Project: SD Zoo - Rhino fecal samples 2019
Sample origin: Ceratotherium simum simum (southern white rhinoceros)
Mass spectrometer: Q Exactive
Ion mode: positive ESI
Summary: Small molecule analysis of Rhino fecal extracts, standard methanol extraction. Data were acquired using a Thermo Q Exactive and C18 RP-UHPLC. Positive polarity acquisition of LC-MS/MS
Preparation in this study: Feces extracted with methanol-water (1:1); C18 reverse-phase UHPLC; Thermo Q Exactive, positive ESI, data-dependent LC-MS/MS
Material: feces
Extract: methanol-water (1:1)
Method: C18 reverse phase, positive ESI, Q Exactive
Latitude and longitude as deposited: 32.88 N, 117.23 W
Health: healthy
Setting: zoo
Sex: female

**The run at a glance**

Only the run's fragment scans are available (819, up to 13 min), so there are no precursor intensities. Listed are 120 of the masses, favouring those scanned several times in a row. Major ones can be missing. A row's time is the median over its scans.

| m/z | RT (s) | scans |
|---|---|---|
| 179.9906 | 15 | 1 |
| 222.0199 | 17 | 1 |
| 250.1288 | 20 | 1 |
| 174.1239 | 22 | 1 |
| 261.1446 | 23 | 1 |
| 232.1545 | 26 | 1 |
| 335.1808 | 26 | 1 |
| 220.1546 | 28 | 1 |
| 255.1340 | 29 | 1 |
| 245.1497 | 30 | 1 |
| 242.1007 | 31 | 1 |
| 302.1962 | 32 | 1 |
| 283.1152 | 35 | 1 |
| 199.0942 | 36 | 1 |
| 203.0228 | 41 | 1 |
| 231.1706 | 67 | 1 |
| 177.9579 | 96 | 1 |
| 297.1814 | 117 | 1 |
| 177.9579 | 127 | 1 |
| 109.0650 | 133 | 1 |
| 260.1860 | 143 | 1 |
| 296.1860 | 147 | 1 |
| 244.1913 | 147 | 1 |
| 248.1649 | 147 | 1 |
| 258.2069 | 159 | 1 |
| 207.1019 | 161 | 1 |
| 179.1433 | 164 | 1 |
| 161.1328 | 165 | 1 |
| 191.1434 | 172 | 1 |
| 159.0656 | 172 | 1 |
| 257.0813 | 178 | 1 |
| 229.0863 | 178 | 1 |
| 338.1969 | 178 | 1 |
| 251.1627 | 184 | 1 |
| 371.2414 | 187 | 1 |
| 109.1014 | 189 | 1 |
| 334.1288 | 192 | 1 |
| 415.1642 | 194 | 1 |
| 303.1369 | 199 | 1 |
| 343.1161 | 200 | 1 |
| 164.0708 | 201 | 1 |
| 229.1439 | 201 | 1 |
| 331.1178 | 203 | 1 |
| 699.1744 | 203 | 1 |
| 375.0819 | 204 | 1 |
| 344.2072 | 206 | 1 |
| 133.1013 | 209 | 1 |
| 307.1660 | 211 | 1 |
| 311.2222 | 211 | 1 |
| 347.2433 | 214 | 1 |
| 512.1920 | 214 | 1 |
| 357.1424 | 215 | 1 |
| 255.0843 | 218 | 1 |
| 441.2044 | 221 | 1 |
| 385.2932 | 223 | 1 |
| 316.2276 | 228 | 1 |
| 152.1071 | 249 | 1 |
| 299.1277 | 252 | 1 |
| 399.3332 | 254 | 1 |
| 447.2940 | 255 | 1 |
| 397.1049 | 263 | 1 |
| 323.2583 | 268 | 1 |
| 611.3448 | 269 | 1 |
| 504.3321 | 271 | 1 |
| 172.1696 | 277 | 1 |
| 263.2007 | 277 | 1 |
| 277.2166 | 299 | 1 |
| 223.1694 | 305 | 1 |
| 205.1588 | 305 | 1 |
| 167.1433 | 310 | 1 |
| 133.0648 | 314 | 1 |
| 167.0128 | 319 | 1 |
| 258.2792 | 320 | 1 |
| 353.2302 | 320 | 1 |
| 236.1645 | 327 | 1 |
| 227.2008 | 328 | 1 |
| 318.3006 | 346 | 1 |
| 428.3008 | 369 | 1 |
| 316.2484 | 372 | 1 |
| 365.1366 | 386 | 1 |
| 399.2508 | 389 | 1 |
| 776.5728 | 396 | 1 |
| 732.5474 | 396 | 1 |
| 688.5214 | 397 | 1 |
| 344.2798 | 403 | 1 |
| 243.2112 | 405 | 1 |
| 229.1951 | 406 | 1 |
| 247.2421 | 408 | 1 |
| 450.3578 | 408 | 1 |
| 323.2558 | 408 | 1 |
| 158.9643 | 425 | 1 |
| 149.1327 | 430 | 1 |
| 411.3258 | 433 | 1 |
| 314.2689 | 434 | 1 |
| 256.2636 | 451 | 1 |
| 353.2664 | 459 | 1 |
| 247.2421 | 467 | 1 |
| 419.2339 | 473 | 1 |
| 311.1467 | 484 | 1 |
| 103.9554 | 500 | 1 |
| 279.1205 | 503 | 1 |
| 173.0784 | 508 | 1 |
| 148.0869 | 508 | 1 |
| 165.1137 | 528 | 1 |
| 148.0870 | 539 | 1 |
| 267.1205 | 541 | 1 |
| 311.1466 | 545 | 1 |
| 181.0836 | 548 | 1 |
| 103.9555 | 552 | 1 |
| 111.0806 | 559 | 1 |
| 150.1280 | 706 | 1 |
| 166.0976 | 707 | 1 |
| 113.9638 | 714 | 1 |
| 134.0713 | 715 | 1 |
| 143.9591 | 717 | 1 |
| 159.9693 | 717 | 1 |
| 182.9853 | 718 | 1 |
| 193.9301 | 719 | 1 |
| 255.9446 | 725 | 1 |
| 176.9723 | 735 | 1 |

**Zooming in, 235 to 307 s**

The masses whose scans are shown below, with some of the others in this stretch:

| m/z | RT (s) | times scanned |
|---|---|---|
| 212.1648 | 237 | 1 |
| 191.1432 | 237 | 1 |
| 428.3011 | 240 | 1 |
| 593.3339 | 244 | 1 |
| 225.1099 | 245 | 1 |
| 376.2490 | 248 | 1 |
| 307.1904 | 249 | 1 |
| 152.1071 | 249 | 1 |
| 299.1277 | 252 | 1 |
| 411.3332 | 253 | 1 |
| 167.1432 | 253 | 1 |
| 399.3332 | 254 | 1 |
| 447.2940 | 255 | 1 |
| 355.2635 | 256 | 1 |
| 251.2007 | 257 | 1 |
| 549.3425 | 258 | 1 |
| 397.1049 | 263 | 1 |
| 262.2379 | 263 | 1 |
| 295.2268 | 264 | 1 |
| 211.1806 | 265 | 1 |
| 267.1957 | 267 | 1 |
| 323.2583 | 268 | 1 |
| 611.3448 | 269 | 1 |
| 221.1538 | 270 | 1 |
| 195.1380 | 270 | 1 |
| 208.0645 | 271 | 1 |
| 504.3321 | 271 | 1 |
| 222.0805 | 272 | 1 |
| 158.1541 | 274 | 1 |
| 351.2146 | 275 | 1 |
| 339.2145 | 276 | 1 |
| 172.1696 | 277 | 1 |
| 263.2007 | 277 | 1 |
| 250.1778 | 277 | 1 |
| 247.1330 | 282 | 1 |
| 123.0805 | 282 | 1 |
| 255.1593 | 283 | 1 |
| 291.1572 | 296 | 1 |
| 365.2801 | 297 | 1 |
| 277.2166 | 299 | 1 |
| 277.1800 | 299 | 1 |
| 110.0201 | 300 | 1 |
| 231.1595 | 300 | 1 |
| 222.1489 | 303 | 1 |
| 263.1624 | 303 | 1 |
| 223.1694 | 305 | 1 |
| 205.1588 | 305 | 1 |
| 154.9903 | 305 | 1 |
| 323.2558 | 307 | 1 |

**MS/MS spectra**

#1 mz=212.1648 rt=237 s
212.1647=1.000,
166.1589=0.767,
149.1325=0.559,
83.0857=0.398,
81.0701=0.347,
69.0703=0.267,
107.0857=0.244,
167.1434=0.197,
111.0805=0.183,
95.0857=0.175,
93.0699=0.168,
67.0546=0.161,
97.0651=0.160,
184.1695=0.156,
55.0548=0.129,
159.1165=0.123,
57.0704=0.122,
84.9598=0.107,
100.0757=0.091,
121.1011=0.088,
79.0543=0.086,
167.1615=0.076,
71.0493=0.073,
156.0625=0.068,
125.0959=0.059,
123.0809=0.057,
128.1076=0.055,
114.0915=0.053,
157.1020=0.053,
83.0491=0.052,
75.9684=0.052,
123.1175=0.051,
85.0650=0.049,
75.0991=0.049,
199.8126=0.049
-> Peaks explained: 166.1589 C11H20N+, 149.1325 C11H17+, 107.0857 C8H11+, 83.0857 C6H11+, 81.0701 C6H9+, 69.0703 C5H9+. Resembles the [M+H-H2O]+ spectrum of Dodecanedioic acid (O=C(O)CCCCCCCCCCC(=O)O, m/z 213.1485); the precursor differs by +HN -O. (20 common, 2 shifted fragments) Ion formula C12H22NO2+. The formula is firmer than the structure.

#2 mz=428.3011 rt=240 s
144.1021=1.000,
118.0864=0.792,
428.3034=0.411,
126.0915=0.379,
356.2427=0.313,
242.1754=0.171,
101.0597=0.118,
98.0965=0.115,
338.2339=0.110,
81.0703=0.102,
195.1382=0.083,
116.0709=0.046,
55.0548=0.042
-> Assigned ions: 144.1021 C7H14NO2+, 118.0864 C5H12NO2+. Best ion formula, uncertain: C23H42NO6+. Estimated probability 0.70.

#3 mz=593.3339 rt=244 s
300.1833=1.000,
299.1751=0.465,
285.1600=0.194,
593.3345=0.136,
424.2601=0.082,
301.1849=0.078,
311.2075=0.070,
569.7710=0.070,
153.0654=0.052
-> Assigned ions: 299.1751 C18H23N2O2+, 285.1600 C17H21N2O2+. Likely formula C33H44N4O6 ([M+H]+, ion C33H45N4O6+). Estimated probability 0.93. Likely class: Tetrapyrroles and derivatives.
Structure candidates for C33H44N4O6 [M+H]+, most likely first: Urobilinogen, CCC1=C(C)C(Cc2[nH]c(Cc3[nH]c(CC4NC(=O)C(C)=C4CC)c(C)c3CCC(=O)O)c(CCC(=O)O)c2C)NC1=O: 49%; CCC=C(C)C(Cc1[nH]c(C=C2N=C(CC3NC(=O)C(C)=C3CC)C(C)=C2CCC(=O)O)c(CCC(=O)O)c1C)NC=O: 4%; something else: 47%

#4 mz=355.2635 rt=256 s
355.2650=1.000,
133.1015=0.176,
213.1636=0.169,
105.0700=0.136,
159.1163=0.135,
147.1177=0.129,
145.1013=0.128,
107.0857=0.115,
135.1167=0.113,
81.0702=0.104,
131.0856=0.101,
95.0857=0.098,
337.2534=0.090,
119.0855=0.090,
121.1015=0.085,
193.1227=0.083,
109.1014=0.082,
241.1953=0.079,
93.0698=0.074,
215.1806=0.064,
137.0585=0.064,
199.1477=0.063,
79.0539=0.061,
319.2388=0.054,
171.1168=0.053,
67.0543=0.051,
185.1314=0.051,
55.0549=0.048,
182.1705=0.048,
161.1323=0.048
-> Fragment formulas: 213.1636 C16H21+, 159.1163 C12H15+, 147.1177 C11H15+, 145.1013 C11H13+, 133.1015 C10H13+, 105.0700 C8H9+. Ion formula C24H35O2+; adduct and structure open. Estimated probability 1.00. Likely class: Steroids and steroid derivatives.

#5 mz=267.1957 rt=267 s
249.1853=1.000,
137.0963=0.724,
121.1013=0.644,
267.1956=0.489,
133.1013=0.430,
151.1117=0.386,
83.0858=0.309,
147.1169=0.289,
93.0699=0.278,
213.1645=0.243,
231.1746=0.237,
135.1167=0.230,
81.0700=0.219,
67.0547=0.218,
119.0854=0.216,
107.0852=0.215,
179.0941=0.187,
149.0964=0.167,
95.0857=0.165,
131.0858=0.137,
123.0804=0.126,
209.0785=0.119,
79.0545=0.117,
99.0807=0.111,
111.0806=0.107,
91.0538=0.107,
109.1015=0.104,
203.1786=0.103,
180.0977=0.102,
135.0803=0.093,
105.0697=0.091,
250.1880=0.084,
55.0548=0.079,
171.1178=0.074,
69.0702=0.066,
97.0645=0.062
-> Fragment formulas: 249.1853 C16H25O2+, 137.0963 C9H13O+, 133.1013 C10H13+, 121.1013 C9H13+. Ion formula C16H27O3+; adduct and structure open. Estimated probability 1.00.

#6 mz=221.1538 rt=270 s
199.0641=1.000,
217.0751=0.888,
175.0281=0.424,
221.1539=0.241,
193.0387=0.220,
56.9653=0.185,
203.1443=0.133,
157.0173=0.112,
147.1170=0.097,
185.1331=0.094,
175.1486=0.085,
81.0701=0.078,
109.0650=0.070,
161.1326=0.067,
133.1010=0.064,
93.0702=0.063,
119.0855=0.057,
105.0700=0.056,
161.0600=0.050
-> Neutral losses: H2O to 203.1443. Peaks explained: 203.1443 C14H19O+, 147.1170 C11H15+. Best ion formula, uncertain: C14H21O2+. Much of the strong signal is not assigned to this ion.

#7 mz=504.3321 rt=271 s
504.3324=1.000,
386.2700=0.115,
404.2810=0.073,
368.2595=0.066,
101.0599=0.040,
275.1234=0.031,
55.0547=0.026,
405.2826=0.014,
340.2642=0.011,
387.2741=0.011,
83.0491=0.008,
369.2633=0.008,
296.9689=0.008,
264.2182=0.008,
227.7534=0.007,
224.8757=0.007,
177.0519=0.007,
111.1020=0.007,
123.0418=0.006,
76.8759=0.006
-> Fragment formulas: 404.2810 C24H38NO4+, 386.2700 C24H36NO3+, 368.2595 C24H34NO2+. Likely formula C29H45NO6 ([M+H]+, ion C29H46NO6+). Estimated probability 0.75.

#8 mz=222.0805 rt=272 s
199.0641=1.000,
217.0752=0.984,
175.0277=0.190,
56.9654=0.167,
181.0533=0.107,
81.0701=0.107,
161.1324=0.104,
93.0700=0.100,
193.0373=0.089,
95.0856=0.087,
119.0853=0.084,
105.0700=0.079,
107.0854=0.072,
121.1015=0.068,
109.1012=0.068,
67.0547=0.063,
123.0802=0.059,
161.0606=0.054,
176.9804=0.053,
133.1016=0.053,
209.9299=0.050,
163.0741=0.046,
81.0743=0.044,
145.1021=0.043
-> Likely calcium adduct ion: CaC10H16NO2+. Estimated probability 0.53.

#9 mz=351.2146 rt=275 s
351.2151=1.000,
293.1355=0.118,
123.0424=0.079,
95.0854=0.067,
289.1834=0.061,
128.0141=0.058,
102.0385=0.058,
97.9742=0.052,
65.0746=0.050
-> Best ion formula, uncertain: C18H32NaO5+. A better scan would help confirm this.

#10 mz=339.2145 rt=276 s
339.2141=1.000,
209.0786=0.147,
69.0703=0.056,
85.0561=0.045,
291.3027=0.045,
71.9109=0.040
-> Best ion formula, uncertain: C17H32NaO5+. A better scan would help confirm this. Estimated probability 0.82.

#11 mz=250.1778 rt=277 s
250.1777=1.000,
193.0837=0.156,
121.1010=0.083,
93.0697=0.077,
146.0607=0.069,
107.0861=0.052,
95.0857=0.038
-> Ion formula C13H25NNaO2+; adduct and structure open. Estimated probability 0.98. Likely class: Fatty Acyls. Another ion of the same compound would help confirm this.

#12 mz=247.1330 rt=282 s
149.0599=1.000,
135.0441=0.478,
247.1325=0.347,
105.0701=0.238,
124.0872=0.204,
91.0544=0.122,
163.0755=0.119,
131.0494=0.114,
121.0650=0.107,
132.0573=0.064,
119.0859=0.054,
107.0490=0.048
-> Fragments: 149.0599 C9H9O2+, 135.0441 C8H7O2+, 105.0701 C8H9+. Ion formula C15H19O3+; adduct and structure open. Estimated probability 1.00.

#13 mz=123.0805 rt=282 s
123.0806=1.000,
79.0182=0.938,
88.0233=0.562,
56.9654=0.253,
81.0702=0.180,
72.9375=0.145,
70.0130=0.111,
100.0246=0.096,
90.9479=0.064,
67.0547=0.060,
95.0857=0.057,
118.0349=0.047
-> Neutral losses: C2H2O to 81.0702. Assigned ions: 81.0702 C6H9+, 79.0182 C5H3O+. Likely formula C8H10O ([M+H]+, ion C8H11O+).

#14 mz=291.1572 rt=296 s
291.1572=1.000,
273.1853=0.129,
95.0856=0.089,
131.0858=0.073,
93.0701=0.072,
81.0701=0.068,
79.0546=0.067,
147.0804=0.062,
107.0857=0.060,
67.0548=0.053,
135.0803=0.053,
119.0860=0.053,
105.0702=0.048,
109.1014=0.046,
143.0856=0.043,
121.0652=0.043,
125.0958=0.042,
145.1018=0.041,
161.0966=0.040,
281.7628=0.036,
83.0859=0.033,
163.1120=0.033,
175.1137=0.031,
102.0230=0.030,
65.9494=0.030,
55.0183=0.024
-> Assigned ions: 131.0858 C10H11+, 95.0856 C7H11+. Likely formula C15H24O4 ([M+Na]+, ion C15H24NaO4+). Estimated probability 0.73.

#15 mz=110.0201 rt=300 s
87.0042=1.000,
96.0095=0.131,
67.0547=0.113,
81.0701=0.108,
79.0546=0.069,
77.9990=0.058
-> Unassigned.

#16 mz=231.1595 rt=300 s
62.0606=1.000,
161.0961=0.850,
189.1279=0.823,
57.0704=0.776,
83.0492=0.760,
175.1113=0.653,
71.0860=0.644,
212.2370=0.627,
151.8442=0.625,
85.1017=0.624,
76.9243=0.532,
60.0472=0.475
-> Neutral losses: C6H10O4 to 85.1017. Best ion formula, uncertain: C12H23O4+. A better scan would help confirm this.

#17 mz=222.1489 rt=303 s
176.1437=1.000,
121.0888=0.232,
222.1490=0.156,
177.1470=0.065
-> Ion formula C13H20NO2+; adduct and structure open. Estimated probability 1.00. Likely class: Carboxylic acids and derivatives.

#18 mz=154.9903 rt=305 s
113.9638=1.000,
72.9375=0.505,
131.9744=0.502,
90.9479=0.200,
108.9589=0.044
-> Reads as inorganic or metal-containing ion. Estimated probability 0.80.

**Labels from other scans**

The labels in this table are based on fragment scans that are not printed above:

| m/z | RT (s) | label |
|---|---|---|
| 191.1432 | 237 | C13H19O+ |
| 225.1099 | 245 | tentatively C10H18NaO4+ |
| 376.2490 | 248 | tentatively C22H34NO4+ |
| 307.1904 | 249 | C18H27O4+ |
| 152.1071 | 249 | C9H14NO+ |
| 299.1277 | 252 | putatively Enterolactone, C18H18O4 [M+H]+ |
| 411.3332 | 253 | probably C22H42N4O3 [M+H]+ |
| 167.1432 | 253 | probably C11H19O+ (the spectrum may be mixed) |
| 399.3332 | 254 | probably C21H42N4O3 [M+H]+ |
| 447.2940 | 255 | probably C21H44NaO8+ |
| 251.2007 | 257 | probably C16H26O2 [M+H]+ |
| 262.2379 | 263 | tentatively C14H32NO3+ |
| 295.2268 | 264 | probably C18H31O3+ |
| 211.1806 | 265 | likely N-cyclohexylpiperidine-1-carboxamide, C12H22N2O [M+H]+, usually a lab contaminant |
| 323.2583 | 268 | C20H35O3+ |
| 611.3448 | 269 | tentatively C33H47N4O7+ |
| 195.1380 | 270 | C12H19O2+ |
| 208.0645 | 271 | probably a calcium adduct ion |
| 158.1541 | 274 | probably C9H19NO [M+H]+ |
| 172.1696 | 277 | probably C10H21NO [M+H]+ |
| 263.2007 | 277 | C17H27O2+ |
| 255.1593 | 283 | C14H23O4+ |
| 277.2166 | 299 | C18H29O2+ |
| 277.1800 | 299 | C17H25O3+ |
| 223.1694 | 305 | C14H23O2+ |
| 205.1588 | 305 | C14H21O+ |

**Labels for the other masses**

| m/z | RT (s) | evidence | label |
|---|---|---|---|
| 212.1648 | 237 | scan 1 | C12H22NO2+ |
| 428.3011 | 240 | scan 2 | tentatively C23H42NO6+ |
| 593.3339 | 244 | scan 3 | probably C33H44N4O6 [M+H]+ |
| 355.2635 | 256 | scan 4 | C24H35O2+ |
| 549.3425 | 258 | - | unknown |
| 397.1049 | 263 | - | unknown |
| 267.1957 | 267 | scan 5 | C16H27O3+ |
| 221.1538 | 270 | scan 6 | tentatively C14H21O2+ (the spectrum may be mixed) |
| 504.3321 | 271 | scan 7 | probably C29H45NO6 [M+H]+ |
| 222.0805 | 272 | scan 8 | probably a calcium adduct ion |
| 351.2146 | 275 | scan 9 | tentatively C18H32NaO5+ |
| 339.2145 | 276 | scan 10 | tentatively C17H32NaO5+ |
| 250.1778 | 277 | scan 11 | probably C13H25NNaO2+ |
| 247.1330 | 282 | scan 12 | C15H19O3+ |
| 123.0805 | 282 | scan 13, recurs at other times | probably C8H10O [M+H]+ (perhaps background, or a peak's tail) |
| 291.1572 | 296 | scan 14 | probably C15H24O4 [M+Na]+ |
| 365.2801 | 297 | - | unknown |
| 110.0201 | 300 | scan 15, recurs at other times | unknown (perhaps background, or a peak's tail) |
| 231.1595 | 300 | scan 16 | tentatively C12H23O4+ |
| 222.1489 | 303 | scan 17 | C13H20NO2+ |
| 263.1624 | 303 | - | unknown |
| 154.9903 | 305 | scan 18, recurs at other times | probably an inorganic or metal-containing ion (perhaps background, or a peak's tail) |
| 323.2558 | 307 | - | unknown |